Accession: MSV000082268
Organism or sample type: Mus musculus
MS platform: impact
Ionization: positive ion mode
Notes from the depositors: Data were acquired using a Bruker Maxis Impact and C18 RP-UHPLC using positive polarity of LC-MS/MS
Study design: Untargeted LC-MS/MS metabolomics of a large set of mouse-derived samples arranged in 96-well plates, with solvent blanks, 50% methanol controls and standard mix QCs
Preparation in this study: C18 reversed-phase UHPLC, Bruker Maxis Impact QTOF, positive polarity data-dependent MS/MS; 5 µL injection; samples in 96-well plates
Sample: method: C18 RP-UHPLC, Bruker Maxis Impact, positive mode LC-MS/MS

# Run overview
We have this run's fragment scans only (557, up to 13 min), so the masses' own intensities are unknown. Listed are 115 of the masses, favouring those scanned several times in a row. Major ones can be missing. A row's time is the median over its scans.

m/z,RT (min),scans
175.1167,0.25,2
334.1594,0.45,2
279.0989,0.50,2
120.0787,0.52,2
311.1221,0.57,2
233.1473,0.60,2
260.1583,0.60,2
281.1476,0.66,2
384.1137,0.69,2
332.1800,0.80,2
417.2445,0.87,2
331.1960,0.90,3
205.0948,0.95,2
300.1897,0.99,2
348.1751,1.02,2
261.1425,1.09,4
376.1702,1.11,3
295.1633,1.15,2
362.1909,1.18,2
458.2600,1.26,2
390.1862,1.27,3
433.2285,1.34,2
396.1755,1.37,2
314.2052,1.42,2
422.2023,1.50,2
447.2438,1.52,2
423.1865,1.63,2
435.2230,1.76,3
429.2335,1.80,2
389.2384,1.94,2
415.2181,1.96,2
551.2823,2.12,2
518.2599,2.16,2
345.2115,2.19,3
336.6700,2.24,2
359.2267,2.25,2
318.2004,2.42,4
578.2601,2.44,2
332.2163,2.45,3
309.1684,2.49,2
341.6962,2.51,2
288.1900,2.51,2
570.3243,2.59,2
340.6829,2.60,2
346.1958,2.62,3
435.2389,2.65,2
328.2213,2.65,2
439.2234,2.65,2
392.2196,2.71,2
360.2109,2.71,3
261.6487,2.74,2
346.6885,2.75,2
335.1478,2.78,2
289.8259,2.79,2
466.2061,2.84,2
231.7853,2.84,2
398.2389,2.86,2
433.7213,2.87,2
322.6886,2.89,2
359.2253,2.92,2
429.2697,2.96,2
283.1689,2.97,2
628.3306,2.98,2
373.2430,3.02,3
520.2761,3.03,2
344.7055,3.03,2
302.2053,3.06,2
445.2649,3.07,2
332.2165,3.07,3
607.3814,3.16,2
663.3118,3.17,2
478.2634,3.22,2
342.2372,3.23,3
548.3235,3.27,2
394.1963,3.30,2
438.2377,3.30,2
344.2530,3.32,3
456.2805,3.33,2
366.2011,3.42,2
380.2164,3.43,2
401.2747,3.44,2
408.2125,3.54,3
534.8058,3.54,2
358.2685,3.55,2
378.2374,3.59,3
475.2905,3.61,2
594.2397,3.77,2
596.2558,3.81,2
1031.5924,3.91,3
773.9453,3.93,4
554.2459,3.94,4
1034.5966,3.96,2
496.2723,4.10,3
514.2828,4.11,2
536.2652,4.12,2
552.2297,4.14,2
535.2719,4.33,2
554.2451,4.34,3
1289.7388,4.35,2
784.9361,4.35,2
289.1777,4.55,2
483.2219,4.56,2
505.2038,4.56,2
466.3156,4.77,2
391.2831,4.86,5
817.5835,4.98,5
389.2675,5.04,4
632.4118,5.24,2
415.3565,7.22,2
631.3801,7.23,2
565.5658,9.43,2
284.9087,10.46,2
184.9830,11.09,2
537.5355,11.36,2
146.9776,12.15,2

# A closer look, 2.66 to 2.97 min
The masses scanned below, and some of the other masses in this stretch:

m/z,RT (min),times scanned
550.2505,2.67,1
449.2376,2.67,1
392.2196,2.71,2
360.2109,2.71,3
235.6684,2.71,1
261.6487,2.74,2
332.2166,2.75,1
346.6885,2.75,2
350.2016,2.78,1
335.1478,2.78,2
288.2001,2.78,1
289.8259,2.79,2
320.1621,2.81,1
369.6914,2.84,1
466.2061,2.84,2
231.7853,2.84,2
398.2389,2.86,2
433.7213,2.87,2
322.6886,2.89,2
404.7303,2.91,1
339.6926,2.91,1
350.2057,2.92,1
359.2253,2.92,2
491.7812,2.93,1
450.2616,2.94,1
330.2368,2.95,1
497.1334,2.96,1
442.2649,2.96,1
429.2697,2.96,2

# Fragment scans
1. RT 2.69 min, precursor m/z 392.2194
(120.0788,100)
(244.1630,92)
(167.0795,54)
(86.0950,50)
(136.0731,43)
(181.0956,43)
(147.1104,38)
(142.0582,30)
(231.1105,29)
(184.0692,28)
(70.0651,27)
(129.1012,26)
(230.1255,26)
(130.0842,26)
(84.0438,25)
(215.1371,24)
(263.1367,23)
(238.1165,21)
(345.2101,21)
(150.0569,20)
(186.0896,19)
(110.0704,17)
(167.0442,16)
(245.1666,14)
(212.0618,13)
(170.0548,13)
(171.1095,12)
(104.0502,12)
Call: Likely formula C20H29N3O5 ([M+H]+, ion C20H30N3O5+). A better scan would help confirm this.
Structure candidates for C20H29N3O5 [M+H]+, most likely first:
- Ile-Pro-Tyr, CCC(C)C(N)C(=O)N1CCCC1C(=O)NC(Cc1ccc(O)cc1)C(=O)O (8%)
- Leu-Pro-Tyr, CC(C)CC(N)C(=O)N1CCCC1C(=O)NC(Cc1ccc(O)cc1)C(=O)O (3%)
- not listed (89%)
Assigned peaks:
- 70.0651 C4H8N+
- 84.0438 C4H6NO+
- 86.0950 C5H12N+
- 110.0704 C5H8N3+
- 129.1012 C6H13N2O+
- 130.0842 C6H12NO2+
- 167.0442 C7H7N2O3+
- 167.0795 C8H11N2O2+
- 170.0548 C6H8N3O3+
- 181.0956 C9H13N2O2+
- 184.0692 C7H10N3O3+
- 186.0896 C12H12NO+
- 215.1371 C10H19N2O3+
- 230.1255 C13H16N3O+
- 231.1105 C13H15N2O2+
- 238.1165 C11H16N3O3+
- 244.1630 C11H22N3O3+
- 263.1367 C14H19N2O3+

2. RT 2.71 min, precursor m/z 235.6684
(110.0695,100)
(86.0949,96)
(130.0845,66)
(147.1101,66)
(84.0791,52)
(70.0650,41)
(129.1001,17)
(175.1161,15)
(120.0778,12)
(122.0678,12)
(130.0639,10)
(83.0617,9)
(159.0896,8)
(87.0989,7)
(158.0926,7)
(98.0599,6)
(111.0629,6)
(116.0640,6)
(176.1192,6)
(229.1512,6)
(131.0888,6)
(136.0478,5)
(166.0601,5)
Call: Not annotated.

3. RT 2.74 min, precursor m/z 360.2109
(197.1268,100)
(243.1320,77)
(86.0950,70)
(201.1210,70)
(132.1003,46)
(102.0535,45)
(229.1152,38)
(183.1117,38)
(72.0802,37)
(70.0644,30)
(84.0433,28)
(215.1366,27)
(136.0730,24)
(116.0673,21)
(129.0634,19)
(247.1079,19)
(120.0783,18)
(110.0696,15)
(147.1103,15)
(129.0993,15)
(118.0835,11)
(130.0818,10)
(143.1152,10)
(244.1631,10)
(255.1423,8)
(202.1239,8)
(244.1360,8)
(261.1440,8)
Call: Likely formula C16H29N3O6 ([M+H]+, ion C16H30N3O6+).
Structure candidates for C16H29N3O6 [M+H]+, most likely first:
- Val-Glu-Leu, CC(C)CC(NC(=O)C(CCC(=O)O)NC(=O)C(N)C(C)C)C(=O)O (11%)
- Glu-Leu-Val, CC(C)CC(NC(=O)C(N)CCC(=O)O)C(=O)NC(C(=O)O)C(C)C (6%)
- Val-Glu-Ile, CCC(C)C(NC(=O)C(CCC(=O)O)NC(=O)C(N)C(C)C)C(=O)O (6%)
- Glu-Val-Leu, CC(C)CC(NC(=O)C(NC(=O)C(N)CCC(=O)O)C(C)C)C(=O)O (4%)
- Glu-Ile-Val, CCC(C)C(NC(=O)C(N)CCC(=O)O)C(=O)NC(C(=O)O)C(C)C (3%)
- not listed (70%)
Assigned peaks:
- 70.0644 C4H8N+
- 72.0802 C4H10N+
- 84.0433 C4H6NO+
- 86.0950 C5H12N+
- 102.0535 C4H8NO2+
- 110.0696 C5H8N3+
- 129.0634 C5H9N2O2+
- 132.1003 C6H14NO2+
- 143.1152 C7H15N2O+
- 183.1117 C9H15N2O2+
- 197.1268 C10H17N2O2+
- 201.1210 C9H17N2O3+
- 215.1366 C10H19N2O3+
- 229.1152 C10H17N2O4+
- 243.1320 C11H19N2O4+
- 244.1631 C11H22N3O3+

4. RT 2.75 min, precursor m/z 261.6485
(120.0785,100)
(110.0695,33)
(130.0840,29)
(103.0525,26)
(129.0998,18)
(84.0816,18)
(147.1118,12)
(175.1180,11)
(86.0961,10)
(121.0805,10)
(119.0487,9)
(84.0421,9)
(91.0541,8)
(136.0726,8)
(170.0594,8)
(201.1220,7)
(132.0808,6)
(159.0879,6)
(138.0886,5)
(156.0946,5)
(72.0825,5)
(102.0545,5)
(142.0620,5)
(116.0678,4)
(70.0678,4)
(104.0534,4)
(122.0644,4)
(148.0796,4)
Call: Not annotated.

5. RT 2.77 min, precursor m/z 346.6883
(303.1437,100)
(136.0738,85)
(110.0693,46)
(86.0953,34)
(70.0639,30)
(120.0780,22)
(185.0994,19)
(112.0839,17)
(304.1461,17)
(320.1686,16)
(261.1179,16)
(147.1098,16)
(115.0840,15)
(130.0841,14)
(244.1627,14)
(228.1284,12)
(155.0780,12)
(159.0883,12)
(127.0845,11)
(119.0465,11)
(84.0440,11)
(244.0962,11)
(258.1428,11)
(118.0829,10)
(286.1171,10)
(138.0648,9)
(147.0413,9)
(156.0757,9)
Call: By mass alone: 86.0953 C5H12N+, 84.0440 C4H6NO+, 70.0639 C4H8N+. Commonly read as 86.0953 (leucine or isoleucine immonium), 70.0639 (proline immonium), though other structures fit.

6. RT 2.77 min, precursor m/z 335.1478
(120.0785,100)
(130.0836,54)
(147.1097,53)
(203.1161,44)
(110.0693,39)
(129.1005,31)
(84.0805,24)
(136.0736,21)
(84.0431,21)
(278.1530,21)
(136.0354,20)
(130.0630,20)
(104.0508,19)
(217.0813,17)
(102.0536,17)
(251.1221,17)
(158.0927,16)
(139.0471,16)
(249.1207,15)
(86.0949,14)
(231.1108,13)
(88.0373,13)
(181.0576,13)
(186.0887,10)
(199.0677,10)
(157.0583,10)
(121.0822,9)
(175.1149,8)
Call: By mass alone: 102.0536 C4H8NO2+, 88.0373 C3H6NO2+, 86.0949 C5H12N+, 84.0805 C5H10N+, 84.0431 C4H6NO+. Commonly read as 84.0805 (lysine or pipecolate immonium), 84.0431 (glutamate or glutamine fragment), though other structures fit.

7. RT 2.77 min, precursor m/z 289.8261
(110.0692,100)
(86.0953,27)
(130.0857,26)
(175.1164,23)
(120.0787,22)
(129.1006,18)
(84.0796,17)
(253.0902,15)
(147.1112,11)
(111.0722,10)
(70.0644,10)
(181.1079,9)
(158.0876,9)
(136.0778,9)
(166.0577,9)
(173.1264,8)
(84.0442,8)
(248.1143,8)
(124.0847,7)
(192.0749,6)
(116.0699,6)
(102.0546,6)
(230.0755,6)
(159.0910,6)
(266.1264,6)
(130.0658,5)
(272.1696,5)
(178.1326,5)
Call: By mass alone: 86.0953 C5H12N+, 84.0796 C5H10N+, 84.0442 C4H6NO+, 70.0644 C4H8N+. Commonly read as 86.0953 (leucine or isoleucine immonium), 84.0796 (lysine or pipecolate immonium), though other structures fit.

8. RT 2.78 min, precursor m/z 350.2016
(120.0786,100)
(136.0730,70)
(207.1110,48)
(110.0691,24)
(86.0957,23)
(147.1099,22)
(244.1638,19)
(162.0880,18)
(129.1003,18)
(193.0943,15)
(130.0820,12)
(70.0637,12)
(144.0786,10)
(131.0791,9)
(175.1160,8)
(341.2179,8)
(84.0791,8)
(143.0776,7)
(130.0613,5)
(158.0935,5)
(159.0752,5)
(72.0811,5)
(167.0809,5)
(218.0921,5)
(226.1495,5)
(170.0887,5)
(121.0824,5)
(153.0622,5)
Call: Likely formula C16H29N3O4 ([M+Na]+, ion C16H29N3NaO4+). This ion alone may not settle the call.
Assigned peaks:
- 70.0637 C4H8N+
- 72.0811 C4H10N+
- 84.0791 C5H10N+
- 86.0957 C5H12N+
- 129.1003 C6H13N2O+
- 130.0613 C7H9NNa+
- 131.0791 C5H11N2O2+
- 143.0776 C4H12N2NaO2+
- 144.0786 C10H10N+
- 153.0622 C5H10N2NaO2+
- 162.0880 C8H13NNaO+
- 170.0887 C5H13N3NaO2+
- 193.0943 C10H13N2O2+
- 226.1495 C9H21N3NaO2+

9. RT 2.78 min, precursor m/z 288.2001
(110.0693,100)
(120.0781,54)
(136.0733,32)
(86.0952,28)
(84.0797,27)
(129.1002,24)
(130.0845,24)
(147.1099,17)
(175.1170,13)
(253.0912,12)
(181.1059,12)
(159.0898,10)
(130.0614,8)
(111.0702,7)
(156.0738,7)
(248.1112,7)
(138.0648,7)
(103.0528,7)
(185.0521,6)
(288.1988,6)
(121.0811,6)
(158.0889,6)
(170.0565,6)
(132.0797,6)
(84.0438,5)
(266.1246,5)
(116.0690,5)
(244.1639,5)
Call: By mass alone: 86.0952 C5H12N+, 84.0797 C5H10N+, 84.0438 C4H6NO+. Commonly read as 86.0952 (leucine or isoleucine immonium), 84.0797 (lysine or pipecolate immonium), though other structures fit.

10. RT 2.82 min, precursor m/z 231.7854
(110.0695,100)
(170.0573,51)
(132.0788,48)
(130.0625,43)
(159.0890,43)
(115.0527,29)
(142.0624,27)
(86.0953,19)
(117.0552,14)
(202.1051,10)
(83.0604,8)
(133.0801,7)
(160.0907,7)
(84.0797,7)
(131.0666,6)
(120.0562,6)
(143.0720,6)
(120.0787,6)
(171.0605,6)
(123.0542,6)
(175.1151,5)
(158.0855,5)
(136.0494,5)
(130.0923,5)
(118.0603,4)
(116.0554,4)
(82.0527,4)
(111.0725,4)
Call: No annotation.

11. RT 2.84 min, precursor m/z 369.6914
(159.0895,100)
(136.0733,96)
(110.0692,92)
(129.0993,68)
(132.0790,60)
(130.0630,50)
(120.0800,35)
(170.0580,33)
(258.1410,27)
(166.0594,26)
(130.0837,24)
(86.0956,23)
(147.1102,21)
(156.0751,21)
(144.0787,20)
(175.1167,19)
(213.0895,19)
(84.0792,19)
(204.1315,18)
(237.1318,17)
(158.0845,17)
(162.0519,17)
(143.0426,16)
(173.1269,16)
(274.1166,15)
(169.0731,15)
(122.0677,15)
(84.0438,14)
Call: By mass alone: 159.0895 C10H11N2+, 143.0426 C5H7N2O3+, 132.0790 C9H10N+, 86.0956 C5H12N+, 84.0792 C5H10N+, 84.0438 C4H6NO+. Commonly read as 159.0895 (tryptophan immonium), 86.0956 (leucine or isoleucine immonium), 84.0792 (lysine or pipecolate immonium), though other structures fit.

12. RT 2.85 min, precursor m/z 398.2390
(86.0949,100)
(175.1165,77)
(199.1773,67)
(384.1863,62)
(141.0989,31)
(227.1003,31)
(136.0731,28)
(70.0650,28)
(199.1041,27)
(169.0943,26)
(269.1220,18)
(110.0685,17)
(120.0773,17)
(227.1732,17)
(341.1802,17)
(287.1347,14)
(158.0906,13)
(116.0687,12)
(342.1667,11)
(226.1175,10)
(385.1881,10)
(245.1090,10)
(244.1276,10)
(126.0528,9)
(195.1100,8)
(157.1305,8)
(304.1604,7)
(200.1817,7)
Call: By mass alone: 116.0687 C5H10NO2+, 86.0949 C5H12N+, 70.0650 C4H8N+. Commonly read as 86.0949 (leucine or isoleucine immonium), 70.0650 (proline immonium), though other structures fit.

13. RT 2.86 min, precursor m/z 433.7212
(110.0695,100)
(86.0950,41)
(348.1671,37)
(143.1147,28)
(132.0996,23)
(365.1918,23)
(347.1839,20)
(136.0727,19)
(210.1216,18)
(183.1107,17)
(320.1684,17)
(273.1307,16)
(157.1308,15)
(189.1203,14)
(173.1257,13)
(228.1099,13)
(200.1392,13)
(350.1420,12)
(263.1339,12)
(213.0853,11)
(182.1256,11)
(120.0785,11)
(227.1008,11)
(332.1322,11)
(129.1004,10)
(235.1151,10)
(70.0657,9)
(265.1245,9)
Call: By mass alone: 86.0950 C5H12N+. Commonly read as 86.0950 (leucine or isoleucine immonium), though other structures fit.

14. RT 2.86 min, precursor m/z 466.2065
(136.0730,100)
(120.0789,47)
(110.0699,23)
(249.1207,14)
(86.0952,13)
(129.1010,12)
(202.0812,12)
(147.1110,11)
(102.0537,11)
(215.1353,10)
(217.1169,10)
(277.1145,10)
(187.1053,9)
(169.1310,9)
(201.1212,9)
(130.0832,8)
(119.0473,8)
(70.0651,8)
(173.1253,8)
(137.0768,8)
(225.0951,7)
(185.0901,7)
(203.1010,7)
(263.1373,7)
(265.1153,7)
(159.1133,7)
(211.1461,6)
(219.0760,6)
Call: Tentative composition C19H33N5NaO5S+. This ion alone may not settle the call.
Assigned peaks:
- 70.0651 C4H8N+
- 86.0952 C5H12N+
- 102.0537 C4H8NO2+
- 110.0699 C5H8N3+
- 119.0473 C8H7O+
- 129.1010 C6H13N2O+
- 169.1310 C9H17N2O+
- 185.0901 C8H13N2O3+
- 187.1053 C8H15N2O3+

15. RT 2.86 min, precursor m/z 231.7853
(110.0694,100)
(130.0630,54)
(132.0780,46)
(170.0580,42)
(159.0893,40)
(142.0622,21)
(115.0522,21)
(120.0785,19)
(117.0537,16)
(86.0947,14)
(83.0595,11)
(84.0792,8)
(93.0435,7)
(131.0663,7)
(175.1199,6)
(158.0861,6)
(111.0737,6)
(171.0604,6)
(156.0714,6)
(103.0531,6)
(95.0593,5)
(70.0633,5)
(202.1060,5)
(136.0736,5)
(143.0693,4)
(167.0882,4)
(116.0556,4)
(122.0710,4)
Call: Unassigned.

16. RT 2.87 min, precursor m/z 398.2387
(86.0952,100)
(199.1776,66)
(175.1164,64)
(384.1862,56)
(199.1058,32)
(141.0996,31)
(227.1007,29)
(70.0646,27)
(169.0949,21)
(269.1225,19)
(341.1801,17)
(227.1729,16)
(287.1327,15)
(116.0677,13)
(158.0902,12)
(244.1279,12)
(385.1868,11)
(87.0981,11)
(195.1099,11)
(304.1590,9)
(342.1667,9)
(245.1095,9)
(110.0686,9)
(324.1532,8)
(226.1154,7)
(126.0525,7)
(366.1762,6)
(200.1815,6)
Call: By mass alone: 86.0952 C5H12N+, 70.0646 C4H8N+. Commonly read as 86.0952 (leucine or isoleucine immonium), 70.0646 (proline immonium), though other structures fit.

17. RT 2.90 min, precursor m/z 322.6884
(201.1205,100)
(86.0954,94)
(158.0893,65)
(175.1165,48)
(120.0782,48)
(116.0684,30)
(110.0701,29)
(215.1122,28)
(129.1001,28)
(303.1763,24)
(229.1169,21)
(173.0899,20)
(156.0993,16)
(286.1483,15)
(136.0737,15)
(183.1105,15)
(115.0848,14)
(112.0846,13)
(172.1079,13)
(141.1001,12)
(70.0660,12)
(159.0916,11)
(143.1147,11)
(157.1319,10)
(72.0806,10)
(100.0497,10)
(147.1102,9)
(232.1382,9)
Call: By mass alone: 116.0684 C5H10NO2+, 115.0848 C5H11N2O+, 86.0954 C5H12N+, 72.0806 C4H10N+. Commonly read as 86.0954 (leucine or isoleucine immonium), though other structures fit.

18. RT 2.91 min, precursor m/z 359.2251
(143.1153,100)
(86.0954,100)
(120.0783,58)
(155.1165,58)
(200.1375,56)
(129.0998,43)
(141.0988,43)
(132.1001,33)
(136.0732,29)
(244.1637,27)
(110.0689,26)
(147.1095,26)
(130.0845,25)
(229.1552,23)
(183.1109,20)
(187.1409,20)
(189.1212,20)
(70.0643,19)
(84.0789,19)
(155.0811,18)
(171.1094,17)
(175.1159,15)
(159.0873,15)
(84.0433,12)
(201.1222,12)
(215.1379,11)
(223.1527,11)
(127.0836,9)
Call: Tentative composition C16H31N4O5+. A better scan would help confirm this.
Assigned peaks:
- 70.0643 C4H8N+
- 84.0433 C4H6NO+
- 84.0789 C5H10N+
- 86.0954 C5H12N+
- 110.0689 C5H8N3+
- 129.0998 C6H13N2O+
- 130.0845 C6H12NO2+
- 132.1001 C6H14NO2+
- 143.1153 C7H15N2O+
- 155.1165 C8H15N2O+
- 175.1159 C6H15N4O2+
- 183.1109 C9H15N2O2+
- 187.1409 C9H19N2O2+
- 189.1212 C8H17N2O3+
- 200.1375 C9H18N3O2+
- 201.1222 C9H17N2O3+
- 215.1379 C10H19N2O3+
- 229.1552 C14H19N3+•
- 244.1637 C11H22N3O3+

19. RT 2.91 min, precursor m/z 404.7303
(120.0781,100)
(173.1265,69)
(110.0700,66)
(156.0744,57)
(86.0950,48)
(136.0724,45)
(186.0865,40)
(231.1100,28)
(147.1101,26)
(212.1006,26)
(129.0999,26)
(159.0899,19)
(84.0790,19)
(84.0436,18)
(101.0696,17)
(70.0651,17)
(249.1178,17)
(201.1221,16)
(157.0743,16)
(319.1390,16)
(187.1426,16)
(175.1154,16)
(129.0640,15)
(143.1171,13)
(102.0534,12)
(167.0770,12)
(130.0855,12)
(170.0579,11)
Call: By mass alone: 143.1171 C7H15N2O+, 130.0855 C6H12NO2+, 129.0640 C5H9N2O2+, 102.0534 C4H8NO2+, 101.0696 C4H9N2O+, 86.0950 C5H12N+, 84.0790 C5H10N+, 84.0436 C4H6NO+, 70.0651 C4H8N+. Commonly read as 86.0950 (leucine or isoleucine immonium), 84.0790 (lysine or pipecolate immonium), 84.0436 (glutamate or glutamine fragment), though other structures fit.

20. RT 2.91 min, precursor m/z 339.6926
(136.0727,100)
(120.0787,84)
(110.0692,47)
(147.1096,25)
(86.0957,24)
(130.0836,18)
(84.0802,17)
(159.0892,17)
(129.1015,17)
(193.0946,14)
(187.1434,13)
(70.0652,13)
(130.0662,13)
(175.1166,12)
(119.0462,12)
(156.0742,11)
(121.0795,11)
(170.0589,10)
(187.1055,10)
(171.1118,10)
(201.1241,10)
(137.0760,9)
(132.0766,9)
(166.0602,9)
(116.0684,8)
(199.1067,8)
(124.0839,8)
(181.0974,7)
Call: By mass alone: 129.1015 C6H13N2O+, 116.0684 C5H10NO2+, 86.0957 C5H12N+, 84.0802 C5H10N+, 70.0652 C4H8N+. Commonly read as 86.0957 (leucine or isoleucine immonium), 84.0802 (lysine or pipecolate immonium), though other structures fit.

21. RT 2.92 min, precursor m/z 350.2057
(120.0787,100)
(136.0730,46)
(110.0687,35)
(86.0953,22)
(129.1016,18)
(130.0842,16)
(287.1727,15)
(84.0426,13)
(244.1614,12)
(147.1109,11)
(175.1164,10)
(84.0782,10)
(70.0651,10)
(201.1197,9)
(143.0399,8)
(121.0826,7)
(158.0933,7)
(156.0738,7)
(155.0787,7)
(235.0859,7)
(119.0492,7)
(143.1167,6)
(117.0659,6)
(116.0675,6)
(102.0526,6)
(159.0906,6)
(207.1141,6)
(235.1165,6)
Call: Likely formula C18H27N3O4 ([M+H]+, ion C18H28N3O4+).
Assigned peaks:
- 70.0651 C4H8N+
- 84.0426 C4H6NO+
- 86.0953 C5H12N+
- 102.0526 C4H8NO2+
- 129.1016 C6H13N2O+
- 130.0842 C6H12NO2+
- 143.1167 C7H15N2O+
- 155.0787 C7H11N2O2+
- 159.0906 C10H11N2+
- 201.1197 C9H17N2O3+
- 207.1141 C16H15+
- 244.1614 C11H22N3O3+
- 287.1727 C17H23N2O2+

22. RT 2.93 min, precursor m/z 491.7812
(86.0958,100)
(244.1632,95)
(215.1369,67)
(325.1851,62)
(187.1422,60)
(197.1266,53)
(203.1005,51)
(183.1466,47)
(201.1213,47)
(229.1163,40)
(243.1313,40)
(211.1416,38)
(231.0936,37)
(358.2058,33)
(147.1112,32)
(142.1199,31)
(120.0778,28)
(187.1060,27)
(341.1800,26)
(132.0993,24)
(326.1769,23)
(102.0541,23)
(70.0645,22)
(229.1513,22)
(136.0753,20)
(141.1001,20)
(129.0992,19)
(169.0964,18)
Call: By mass alone: 102.0541 C4H8NO2+, 86.0958 C5H12N+, 70.0645 C4H8N+. Commonly read as 86.0958 (leucine or isoleucine immonium), 70.0645 (proline immonium), though other structures fit.

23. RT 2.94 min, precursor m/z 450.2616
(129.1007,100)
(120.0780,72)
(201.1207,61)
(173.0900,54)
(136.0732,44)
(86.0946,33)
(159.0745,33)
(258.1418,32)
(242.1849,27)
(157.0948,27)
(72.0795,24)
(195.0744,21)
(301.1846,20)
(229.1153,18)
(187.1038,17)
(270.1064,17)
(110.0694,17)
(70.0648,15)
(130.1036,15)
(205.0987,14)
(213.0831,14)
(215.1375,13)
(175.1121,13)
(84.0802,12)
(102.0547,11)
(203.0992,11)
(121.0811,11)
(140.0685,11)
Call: By mass alone: 102.0547 C4H8NO2+, 86.0946 C5H12N+, 84.0802 C5H10N+, 72.0795 C4H10N+, 70.0648 C4H8N+. Commonly read as 86.0946 (leucine or isoleucine immonium), 70.0648 (proline immonium), though other structures fit.

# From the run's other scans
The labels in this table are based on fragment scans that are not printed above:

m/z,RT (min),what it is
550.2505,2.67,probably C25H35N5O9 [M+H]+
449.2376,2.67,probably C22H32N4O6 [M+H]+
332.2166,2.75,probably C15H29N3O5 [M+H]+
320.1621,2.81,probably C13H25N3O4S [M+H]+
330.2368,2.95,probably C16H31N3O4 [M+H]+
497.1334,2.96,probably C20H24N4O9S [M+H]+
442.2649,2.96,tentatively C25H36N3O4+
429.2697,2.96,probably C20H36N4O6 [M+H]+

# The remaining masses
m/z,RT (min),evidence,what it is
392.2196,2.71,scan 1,probably C20H29N3O5 [M+H]+
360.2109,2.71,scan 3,probably C16H29N3O6 [M+H]+
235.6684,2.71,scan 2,not assigned
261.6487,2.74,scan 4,not assigned
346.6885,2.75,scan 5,not assigned
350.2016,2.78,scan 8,probably C16H29N3O4 [M+Na]+
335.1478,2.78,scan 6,not assigned
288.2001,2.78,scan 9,not assigned
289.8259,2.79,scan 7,not assigned
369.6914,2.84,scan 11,not assigned
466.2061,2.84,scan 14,tentatively C19H33N5NaO5S+
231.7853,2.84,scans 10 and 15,not assigned
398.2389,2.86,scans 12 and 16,not assigned
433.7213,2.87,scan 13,not assigned
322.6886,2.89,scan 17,not assigned
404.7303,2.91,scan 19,not assigned
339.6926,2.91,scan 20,not assigned
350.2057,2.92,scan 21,probably C18H27N3O4 [M+H]+
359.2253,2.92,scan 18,tentatively C16H31N4O5+
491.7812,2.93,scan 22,not assigned
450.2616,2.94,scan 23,not assigned